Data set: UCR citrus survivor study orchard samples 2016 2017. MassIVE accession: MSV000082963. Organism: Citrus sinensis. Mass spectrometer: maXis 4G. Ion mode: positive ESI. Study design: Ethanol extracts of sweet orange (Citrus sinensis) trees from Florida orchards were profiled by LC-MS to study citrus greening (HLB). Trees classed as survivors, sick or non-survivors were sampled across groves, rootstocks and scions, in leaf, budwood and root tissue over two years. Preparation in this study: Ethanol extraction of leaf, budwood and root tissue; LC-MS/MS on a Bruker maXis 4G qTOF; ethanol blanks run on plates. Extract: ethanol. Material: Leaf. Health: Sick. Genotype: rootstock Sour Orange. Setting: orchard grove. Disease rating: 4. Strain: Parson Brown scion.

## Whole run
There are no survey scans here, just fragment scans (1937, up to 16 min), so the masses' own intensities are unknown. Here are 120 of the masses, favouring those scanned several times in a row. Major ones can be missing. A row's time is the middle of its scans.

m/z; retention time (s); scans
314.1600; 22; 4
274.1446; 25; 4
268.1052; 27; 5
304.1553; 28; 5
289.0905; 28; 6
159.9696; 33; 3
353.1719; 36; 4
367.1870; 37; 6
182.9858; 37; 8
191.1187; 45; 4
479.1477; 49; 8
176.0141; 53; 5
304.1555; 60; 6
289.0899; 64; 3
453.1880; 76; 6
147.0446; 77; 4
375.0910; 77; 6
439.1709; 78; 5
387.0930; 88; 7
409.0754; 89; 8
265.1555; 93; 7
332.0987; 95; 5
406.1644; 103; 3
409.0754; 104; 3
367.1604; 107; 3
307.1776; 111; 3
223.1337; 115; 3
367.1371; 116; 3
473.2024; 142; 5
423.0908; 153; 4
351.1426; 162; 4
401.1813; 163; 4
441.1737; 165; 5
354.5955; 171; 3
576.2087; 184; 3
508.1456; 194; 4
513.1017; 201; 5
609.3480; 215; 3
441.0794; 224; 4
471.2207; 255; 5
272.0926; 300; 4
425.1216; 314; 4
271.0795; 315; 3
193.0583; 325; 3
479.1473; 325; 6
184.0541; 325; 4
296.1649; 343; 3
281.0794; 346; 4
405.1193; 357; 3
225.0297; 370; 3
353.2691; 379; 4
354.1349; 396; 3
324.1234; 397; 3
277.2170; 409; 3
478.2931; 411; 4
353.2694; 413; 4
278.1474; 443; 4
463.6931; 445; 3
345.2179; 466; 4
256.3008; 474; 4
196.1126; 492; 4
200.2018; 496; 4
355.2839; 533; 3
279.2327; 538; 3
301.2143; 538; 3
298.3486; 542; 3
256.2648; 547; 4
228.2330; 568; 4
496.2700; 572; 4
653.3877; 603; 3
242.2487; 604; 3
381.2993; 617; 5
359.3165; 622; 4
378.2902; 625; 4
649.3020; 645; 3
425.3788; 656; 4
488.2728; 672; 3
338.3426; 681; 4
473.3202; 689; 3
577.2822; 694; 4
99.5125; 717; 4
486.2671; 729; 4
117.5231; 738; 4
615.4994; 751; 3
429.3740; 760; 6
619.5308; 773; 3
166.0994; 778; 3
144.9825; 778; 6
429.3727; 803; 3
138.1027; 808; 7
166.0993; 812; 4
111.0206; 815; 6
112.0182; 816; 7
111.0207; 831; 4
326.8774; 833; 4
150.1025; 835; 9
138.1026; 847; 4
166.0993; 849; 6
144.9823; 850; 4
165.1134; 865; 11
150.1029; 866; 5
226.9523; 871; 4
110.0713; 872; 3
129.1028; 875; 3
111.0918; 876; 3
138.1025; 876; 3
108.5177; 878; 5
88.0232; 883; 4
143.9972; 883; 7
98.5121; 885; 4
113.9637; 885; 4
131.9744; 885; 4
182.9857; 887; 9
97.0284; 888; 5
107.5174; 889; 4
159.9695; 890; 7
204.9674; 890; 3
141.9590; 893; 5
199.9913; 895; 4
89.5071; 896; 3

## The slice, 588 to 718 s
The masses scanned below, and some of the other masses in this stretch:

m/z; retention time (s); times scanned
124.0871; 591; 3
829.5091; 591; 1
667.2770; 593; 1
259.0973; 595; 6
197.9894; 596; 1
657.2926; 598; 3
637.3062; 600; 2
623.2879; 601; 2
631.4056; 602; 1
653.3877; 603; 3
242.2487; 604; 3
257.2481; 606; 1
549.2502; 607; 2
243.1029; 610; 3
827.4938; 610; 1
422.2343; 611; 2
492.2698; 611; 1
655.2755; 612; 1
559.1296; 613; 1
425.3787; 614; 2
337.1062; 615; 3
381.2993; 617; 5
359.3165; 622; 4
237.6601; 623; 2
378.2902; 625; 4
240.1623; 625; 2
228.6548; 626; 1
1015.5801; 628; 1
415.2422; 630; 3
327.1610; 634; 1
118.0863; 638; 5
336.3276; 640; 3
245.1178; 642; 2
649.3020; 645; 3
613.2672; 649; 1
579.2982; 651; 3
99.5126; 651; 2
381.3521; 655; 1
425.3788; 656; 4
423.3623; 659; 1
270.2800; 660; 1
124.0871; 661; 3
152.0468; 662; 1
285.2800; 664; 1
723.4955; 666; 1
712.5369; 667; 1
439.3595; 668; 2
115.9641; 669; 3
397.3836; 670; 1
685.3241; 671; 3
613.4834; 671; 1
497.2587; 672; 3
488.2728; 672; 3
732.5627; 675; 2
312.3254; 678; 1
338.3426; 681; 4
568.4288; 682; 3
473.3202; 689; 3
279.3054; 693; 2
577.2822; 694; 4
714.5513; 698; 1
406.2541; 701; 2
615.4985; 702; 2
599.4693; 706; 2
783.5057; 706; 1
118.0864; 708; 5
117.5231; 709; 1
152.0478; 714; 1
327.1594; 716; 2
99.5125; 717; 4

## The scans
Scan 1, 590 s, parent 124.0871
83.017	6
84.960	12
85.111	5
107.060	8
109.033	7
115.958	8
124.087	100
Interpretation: The ion is C6H10N3+. A better scan would help confirm this.

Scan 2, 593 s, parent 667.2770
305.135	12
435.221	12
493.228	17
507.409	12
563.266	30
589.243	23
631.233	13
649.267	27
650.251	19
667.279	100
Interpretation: Neutral losses: NH3 to 650.251, H2O to 649.267. Formula candidates: C37H39N4O8+, score 0.39; C42H39N2O6+, score 0.09.

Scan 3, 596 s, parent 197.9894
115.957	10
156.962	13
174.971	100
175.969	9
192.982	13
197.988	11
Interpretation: Reads as inorganic or metal-containing ion. (p = 0.80)

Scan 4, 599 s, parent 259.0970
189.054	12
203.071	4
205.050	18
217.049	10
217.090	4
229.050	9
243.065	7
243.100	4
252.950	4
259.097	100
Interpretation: [M+H]+ of C15H14O4; a weak lead is Ptaeroxylin, CC1=CCc2c(cc3oc(C)cc(=O)c3c2O)OC1 or something close to it. (p = 0.58).
Structure candidates for C15H14O4 [M+H]+, most likely first:
- Ptaeroxylin, CC1=CCc2c(cc3oc(C)cc(=O)c3c2O)OC1 0.43
- CC1=CCc2c(cc(O)c3c(=O)cc(C)oc23)OC1 0.04
- none of these 0.53
Assigned peaks:
- 259.097 = C15H15O4+ precursor
- 243.065 = C14H11O4+ loss of CH4
- 229.050 = C13H9O4+ loss of C2H6
- 217.049 = C12H9O4+ loss of C3H6
- 205.050 = C11H9O4+ loss of C4H6
- 203.071 = C12H11O3+ loss of C3H4O
- 189.054 = C11H9O3+ loss of C4H6O

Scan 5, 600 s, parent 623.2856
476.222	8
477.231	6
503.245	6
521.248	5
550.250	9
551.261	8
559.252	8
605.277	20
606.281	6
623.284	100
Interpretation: Neutral losses: H2O to 605.277. Formula candidates: C36H39N4O6+, score 0.17.

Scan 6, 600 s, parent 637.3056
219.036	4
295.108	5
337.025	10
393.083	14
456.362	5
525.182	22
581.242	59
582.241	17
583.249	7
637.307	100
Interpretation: Best ion formula, uncertain: C23H46N6NaO13+. A better scan would help confirm this. (p = 0.76).
Assigned peaks:
- 637.307 = C23H46N6NaO13+ precursor
- 583.249 = C19H40N6NaO13+ loss of C4H6
- 581.242 = C19H38N6NaO13+ loss of C4H8

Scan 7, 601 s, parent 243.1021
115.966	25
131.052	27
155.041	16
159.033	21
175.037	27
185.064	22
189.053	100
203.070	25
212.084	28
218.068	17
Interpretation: The ion is C15H15O3+.

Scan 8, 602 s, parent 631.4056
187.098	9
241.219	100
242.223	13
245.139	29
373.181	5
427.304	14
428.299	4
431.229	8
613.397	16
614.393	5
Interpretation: Best ion formula, uncertain: C33H59O11+. Another ion of the same compound would help confirm this. Much of the strong signal is not assigned to this ion.

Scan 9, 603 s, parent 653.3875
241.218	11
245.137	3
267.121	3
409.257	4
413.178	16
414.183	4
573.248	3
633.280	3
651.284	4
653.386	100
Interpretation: Ion C33H58NaO11+, likely [M+Na]+ of C33H58O11; structure open. A better scan would help confirm this. (p = 0.85).
Assigned peaks:
- 653.386 = C33H58NaO11+ precursor
- 241.218 = C15H29O2+

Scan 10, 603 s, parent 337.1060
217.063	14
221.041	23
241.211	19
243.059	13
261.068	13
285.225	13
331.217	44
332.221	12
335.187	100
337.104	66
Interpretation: Best ion formula, uncertain: C18H18NaO5+. A better scan would help confirm this. Much of the strong signal is not assigned to this ion.

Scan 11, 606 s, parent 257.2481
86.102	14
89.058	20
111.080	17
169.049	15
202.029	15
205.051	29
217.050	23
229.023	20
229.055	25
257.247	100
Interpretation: Best ion formula, uncertain: C16H33O2+. A better scan would help confirm this. Much of the strong signal is not assigned to this ion.

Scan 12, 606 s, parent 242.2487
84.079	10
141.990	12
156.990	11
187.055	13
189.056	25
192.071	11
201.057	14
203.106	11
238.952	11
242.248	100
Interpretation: Best ion formula, uncertain: C15H32NO+. A better scan would help confirm this.

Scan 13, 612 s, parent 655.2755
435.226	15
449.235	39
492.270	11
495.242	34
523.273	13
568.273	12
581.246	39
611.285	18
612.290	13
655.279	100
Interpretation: Neutral losses: CO2 to 611.285.

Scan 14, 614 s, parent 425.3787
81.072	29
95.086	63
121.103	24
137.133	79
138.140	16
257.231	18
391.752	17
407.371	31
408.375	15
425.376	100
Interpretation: Best ion formula, uncertain: C30H49O+.

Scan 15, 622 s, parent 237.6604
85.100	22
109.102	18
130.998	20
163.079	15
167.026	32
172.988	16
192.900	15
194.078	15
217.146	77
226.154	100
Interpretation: No annotation.

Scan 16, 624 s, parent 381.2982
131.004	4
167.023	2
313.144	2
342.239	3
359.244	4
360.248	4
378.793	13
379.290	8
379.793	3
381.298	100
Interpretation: The ion is C21H42NaO4+. Another ion of the same compound would help confirm this.

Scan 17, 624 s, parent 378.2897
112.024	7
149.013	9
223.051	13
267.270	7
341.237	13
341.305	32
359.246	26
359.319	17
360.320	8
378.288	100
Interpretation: Not annotated.

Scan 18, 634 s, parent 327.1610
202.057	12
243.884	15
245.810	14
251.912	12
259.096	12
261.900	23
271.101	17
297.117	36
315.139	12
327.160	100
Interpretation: Best ion formula, uncertain: C20H23O4+. A better scan would help confirm this. Much of the strong signal is not assigned to this ion.

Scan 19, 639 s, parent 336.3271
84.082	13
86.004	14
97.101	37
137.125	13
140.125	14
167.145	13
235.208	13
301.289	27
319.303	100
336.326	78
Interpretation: The ion is C22H42NO+. A better scan would help confirm this.

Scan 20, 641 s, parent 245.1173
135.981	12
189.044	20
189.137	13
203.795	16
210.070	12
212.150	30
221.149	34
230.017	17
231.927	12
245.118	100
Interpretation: Best ion formula, uncertain: C15H17O3+. A better scan would help confirm this. Much of the strong signal is not assigned to this ion.

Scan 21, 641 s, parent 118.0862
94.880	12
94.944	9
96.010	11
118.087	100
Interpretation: The ion is C5H12NO2+.

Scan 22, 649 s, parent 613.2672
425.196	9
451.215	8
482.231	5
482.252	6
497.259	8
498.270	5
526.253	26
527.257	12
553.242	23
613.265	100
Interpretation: Neutral losses: C2H4O2 to 553.242, C6H10O5 to 451.215.

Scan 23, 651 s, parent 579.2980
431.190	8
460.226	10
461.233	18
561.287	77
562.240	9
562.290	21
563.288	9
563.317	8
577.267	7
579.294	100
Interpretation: Neutral losses: H2O to 561.287. Formula candidates: C35H39N4O4+, score 0.09.

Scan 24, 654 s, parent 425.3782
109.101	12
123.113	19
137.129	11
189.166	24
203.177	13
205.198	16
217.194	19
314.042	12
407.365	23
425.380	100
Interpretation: The ion is C30H49O+.

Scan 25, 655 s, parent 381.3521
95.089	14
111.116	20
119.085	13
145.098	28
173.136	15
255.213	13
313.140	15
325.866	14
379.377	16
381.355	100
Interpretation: Best ion formula, uncertain: C28H45+. A better scan would help confirm this. Much of the strong signal is not assigned to this ion.

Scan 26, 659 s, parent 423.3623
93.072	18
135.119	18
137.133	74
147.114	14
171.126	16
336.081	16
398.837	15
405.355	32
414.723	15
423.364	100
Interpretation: Best ion formula, uncertain: C30H47O+. Much of the strong signal is not assigned to this ion.

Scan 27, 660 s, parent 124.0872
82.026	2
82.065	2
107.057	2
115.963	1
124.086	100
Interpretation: Ion C6H10N3+, likely [M+H]+ of C6H9N3; structure open.

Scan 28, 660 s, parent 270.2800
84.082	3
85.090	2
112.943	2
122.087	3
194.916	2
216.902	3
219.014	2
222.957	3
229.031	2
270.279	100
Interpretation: Best ion formula, uncertain: C17H36NO+. A better scan would help confirm this.

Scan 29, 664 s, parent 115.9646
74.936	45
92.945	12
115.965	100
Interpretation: Reads as inorganic or metal-containing ion. A better scan would help confirm this. (p = 0.78)

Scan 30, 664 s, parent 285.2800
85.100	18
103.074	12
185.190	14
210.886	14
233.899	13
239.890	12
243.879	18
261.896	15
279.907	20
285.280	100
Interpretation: Best ion formula, uncertain: C18H37O2+. A better scan would help confirm this.

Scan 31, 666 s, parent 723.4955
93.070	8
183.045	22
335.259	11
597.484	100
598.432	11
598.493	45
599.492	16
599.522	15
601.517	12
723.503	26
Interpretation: Best ion formula, uncertain: C41H72O8P+.

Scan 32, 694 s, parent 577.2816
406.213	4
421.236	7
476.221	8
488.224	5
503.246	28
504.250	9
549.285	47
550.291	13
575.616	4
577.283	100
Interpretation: Neutral losses: CO to 549.285. Formula candidates: C34H41O8+, score 0.11.

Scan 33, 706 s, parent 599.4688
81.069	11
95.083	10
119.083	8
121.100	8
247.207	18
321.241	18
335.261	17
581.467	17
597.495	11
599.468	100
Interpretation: No annotation.

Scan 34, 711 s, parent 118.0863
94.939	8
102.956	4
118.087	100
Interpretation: The ion is C5H12NO2+. A better scan would help confirm this.

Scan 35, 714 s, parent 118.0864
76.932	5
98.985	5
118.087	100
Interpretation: The ion is C5H12NO2+. A better scan would help confirm this.

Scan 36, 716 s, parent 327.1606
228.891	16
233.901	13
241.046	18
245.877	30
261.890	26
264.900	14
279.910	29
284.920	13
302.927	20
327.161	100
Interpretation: Best ion formula, uncertain: C20H23O4+. A better scan would help confirm this. Much of the strong signal is not assigned to this ion.

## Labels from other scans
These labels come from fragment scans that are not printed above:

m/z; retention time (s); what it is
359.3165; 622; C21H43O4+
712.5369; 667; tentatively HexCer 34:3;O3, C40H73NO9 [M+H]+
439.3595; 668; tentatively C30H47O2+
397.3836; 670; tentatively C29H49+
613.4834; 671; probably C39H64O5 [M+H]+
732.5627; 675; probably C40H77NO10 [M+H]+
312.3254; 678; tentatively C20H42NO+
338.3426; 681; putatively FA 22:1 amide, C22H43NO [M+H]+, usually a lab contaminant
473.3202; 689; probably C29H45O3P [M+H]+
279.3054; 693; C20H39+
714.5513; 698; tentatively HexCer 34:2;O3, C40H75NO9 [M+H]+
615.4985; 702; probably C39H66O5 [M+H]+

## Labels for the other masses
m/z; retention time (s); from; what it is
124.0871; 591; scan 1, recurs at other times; probably C6H10N3+ (perhaps background, or a peak's tail)
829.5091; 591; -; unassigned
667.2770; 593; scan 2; unassigned
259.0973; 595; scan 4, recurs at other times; tentatively Ptaeroxylin or an isomer, C15H14O4 [M+H]+ (perhaps background, or a peak's tail)
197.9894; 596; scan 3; probably an inorganic or metal-containing ion
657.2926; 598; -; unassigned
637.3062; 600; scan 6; tentatively C23H46N6NaO13+
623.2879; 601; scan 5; unassigned
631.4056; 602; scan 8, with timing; probably [M+H]+ of the molecule that gives 653.3877 (C33H58O11)
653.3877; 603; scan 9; probably C33H58O11 [M+Na]+
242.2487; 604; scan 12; tentatively C15H32NO+
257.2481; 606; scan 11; tentatively C16H33O2+ (the spectrum may be mixed)
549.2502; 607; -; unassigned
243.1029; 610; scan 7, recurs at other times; probably C15H15O3+ (perhaps background, or a peak's tail)
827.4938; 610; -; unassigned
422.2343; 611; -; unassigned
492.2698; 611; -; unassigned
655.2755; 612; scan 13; unassigned
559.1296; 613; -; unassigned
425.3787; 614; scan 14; tentatively C30H49O+
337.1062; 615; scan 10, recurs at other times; tentatively C18H18NaO5+ (the spectrum may be mixed) (perhaps background, or a peak's tail)
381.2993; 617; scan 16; probably C21H42NaO4+
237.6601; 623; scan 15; unassigned
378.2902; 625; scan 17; unassigned
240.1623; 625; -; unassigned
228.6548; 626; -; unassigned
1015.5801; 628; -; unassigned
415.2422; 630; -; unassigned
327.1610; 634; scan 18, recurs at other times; tentatively C20H23O4+ (the spectrum may be mixed) (perhaps background, or a peak's tail)
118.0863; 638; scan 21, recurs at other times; probably C5H12NO2+ (perhaps background, or a peak's tail)
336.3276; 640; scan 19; probably C22H42NO+
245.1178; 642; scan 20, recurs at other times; tentatively C15H17O3+ (the spectrum may be mixed) (perhaps background, or a peak's tail)
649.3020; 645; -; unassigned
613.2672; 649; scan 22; unassigned
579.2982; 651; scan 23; unassigned
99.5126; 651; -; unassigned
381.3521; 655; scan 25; tentatively C28H45+ (the spectrum may be mixed)
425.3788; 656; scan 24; probably C30H49O+
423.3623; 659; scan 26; tentatively C30H47O+ (the spectrum may be mixed)
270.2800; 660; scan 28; tentatively C17H36NO+
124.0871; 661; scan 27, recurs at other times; probably C6H9N3 [M+H]+ (perhaps background, or a peak's tail)
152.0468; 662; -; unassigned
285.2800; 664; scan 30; tentatively C18H37O2+
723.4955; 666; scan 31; tentatively C41H72O8P+
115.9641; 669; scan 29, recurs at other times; probably an inorganic or metal-containing ion (perhaps background, or a peak's tail)
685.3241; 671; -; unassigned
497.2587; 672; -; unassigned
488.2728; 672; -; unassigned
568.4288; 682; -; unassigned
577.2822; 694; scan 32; unassigned
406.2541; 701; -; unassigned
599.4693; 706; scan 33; unassigned
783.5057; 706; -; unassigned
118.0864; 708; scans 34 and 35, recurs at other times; probably C5H12NO2+ (perhaps background, or a peak's tail)
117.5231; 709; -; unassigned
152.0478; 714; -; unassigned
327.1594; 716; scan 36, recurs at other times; tentatively C20H23O4+ (the spectrum may be mixed) (perhaps background, or a peak's tail)
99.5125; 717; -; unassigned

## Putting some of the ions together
- At 603 s, 2 masses probably come from one molecule, C33H58O11: 653.3877 [M+Na]+ and 631.4056 [M+H]+.